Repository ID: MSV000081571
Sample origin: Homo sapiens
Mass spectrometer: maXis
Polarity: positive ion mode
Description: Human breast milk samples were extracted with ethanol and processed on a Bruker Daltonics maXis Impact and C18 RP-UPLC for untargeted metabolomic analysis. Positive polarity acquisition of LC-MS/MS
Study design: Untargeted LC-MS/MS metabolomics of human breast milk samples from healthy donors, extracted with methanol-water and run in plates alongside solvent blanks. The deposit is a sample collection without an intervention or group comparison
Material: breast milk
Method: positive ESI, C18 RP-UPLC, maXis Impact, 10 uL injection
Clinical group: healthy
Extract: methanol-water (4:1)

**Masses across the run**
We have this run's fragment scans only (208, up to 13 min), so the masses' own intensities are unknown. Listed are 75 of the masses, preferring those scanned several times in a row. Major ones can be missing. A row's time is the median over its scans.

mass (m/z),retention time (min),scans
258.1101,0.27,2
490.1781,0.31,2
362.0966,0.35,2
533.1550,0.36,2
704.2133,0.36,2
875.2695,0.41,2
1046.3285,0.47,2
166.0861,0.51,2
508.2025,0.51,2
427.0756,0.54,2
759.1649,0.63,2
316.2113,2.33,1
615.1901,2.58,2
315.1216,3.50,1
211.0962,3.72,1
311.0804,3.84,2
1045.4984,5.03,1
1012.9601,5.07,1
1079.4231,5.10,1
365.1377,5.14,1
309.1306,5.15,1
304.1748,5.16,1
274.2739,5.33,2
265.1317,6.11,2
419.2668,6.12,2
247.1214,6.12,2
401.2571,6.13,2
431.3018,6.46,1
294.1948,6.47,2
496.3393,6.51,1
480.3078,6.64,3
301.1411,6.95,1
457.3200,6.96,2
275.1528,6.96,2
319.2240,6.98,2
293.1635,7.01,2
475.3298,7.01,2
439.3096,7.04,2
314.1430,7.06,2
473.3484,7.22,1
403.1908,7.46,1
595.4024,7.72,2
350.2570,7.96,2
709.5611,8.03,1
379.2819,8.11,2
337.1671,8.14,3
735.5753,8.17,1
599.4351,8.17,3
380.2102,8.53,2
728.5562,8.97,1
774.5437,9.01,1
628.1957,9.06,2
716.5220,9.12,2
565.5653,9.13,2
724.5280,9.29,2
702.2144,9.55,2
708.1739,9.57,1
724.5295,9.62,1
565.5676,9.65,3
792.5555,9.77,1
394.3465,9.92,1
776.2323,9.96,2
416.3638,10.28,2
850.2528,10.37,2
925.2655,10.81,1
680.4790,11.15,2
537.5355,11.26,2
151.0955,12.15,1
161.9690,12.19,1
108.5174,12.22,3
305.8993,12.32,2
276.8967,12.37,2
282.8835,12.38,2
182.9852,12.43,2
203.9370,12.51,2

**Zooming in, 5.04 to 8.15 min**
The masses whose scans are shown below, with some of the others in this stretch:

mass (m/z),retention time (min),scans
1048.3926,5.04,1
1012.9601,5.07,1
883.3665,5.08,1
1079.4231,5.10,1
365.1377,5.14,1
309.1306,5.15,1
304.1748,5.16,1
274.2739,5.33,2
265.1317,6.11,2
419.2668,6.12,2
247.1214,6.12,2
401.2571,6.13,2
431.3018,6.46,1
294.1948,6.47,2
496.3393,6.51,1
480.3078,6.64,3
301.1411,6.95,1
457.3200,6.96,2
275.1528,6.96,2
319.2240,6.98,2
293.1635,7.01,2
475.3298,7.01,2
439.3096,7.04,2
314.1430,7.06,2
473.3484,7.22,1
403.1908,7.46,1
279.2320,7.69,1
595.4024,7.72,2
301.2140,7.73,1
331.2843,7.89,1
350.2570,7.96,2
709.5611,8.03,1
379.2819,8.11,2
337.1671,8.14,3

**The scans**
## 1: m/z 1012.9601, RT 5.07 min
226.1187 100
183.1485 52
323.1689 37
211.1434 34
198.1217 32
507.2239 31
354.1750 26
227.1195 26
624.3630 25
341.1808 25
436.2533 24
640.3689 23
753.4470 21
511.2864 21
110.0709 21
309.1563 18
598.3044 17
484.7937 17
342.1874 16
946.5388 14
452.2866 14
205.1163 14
Fragments with one fitting formula: 110.0709 C5H8N3+. Often a marker: 110.0709 (histidine immonium); isomers are possible. Formula: undetermined. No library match.

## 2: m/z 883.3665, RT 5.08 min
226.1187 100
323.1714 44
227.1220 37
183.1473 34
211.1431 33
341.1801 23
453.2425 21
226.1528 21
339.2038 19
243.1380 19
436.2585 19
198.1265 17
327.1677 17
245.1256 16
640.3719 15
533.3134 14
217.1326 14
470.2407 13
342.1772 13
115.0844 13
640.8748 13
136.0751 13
Formula: undetermined. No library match.

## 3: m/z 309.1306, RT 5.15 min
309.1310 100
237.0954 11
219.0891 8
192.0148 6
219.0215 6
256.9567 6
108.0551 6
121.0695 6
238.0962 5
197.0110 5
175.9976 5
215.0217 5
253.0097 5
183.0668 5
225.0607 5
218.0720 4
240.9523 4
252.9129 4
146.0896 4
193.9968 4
Tentative composition C14H22NaO6+. This ion alone may not settle the call.

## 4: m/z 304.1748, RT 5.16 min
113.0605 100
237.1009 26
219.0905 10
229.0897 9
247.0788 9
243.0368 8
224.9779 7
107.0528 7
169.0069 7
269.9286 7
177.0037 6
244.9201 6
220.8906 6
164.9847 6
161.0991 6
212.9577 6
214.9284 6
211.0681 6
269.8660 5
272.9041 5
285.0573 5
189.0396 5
Tentatively C=C(C)C(=O)OCCOCCOCCOC(=O)C(=C)C (C14H22O6, [M+NH4]+). A better scan would help confirm this.
Chance of each structure for C14H22O6 [M+NH4]+: C=C(C)C(=O)OCCOCCOCCOC(=O)C(=C)C, p=0.50; other, p=0.50

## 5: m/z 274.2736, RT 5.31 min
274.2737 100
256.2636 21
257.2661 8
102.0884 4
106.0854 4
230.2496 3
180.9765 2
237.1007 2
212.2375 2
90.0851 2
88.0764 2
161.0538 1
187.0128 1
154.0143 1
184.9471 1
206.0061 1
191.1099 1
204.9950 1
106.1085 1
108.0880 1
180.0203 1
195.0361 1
Precursor loses H2O to 256.2636. Composition C16H36NO2+; not identified further.
Chance of each structure: Palmitic acid, CCCCCCCCCCCCCCCC(=O)O as [M+NH4]+, p=0.23; Lauryldiethanolamine, CCCCCCCCCCCCN(CCO)CCO as [M+H]+, p=0.05; other, p=0.72

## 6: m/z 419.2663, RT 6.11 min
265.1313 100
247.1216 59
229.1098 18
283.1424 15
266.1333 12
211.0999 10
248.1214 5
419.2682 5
Formula candidates: C20H40N2O5P+, score 0.14. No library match.

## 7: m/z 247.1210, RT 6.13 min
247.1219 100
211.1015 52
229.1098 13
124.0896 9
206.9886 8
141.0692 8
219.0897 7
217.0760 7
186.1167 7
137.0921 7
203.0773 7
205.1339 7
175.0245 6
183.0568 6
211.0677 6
Precursor loses H2O to 229.1098, C2H4 to 219.0897. Fragments with one fitting formula: 141.0692 C11H9+. Formula: undetermined. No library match.

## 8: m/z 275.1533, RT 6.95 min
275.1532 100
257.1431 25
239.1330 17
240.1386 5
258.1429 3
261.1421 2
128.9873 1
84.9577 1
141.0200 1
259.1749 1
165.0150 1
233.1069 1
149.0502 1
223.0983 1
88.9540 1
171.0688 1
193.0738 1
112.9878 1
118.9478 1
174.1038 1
Precursor loses H2O to 257.1431, 2 H2O to 239.1330. Formula: undetermined. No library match.

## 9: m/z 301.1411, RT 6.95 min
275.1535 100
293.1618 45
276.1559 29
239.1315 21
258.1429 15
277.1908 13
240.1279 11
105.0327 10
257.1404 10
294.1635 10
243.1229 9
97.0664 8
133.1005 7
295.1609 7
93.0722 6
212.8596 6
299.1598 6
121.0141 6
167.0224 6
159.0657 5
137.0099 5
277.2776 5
Composition C16H22NaO4+; not identified further. This ion alone may not settle the call. Some main peaks are unassigned, so the spectrum may be mixed.

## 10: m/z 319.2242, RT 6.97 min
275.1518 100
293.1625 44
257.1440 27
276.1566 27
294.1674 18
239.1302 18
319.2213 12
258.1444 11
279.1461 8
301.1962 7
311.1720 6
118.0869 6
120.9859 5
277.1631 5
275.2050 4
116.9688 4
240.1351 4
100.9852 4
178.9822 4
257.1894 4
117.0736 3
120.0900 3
Composition C18H32NaO3+; not identified further. This ion alone may not settle the call. Some main peaks are unassigned, so the spectrum may be mixed.

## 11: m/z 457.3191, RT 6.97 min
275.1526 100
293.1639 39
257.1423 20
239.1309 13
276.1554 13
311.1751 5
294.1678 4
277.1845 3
Formula candidates: C24H46N2O4P+, score 0.42. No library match.

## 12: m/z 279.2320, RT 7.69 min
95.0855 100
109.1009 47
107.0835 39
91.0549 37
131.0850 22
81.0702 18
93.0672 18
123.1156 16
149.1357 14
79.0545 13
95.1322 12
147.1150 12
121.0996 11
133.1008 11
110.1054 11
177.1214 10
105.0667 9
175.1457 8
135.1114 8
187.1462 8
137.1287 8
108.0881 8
Composition C18H31O2+; not identified further. A better scan would help confirm this.

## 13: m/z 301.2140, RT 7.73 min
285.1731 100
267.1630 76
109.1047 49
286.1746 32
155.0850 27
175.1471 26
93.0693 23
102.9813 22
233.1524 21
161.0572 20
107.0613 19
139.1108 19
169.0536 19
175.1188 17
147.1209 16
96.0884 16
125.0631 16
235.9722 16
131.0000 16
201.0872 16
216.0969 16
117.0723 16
Precursor loses C5H8 to 233.1524. Tentative composition C18H30NaO2+. A better scan would help confirm this. Some main peaks are unassigned, so the spectrum may be mixed.

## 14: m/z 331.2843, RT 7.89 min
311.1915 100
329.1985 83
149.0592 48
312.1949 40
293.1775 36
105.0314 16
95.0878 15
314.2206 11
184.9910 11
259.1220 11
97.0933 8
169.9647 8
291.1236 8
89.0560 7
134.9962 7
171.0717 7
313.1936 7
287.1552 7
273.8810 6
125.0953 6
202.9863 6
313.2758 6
Composition C19H39O4+; not identified further. A better scan would help confirm this. Some main peaks are unassigned, so the spectrum may be mixed.

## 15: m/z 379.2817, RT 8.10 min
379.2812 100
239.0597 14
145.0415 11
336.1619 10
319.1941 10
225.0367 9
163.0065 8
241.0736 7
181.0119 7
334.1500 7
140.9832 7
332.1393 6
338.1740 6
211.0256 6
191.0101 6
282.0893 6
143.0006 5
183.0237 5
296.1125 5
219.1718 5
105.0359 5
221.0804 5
Composition C21H40NaO4+; not identified further. This ion alone may not settle the call.

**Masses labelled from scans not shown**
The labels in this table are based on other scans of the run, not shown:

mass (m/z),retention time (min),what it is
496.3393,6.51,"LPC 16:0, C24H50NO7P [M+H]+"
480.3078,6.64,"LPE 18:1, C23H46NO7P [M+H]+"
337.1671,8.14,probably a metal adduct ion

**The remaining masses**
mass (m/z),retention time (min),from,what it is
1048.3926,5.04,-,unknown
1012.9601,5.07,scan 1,unknown
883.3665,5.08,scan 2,unknown
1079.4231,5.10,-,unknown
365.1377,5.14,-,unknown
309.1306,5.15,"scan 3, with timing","probably [M+Na]+ of the molecule that gives 304.1748 (tentatively C=C(C)C(=O)OCCOCCOCCOC(=O)C(=C)C), usually a lab contaminant"
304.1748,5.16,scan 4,"tentatively C=C(C)C(=O)OCCOCCOCCOC(=O)C(=C)C, C14H22O6 [M+NH4]+, usually a lab contaminant"
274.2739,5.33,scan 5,C16H36NO2+
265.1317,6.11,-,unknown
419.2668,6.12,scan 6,unknown
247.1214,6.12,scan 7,unknown
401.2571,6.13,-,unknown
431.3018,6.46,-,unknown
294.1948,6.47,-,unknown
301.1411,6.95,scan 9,probably C16H22NaO4+ (the spectrum may be mixed)
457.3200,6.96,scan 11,unknown
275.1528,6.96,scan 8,unknown
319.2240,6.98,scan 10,probably C18H32NaO3+ (the spectrum may be mixed)
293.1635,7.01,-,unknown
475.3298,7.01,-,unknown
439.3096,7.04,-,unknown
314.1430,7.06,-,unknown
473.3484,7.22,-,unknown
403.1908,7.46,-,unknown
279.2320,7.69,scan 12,probably C18H31O2+
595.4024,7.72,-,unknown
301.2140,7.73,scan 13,tentatively C18H30NaO2+ (the spectrum may be mixed)
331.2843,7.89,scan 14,probably C19H39O4+ (the spectrum may be mixed)
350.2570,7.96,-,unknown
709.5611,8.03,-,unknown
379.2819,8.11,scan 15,probably C21H40NaO4+

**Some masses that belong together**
- At 5.16 min, 2 masses probably come from one molecule, tentatively C=C(C)C(=O)OCCOCCOCCOC(=O)C(=C)C (C14H22O6), usually a lab contaminant: 304.1748 [M+NH4]+ and 309.1306 [M+Na]+.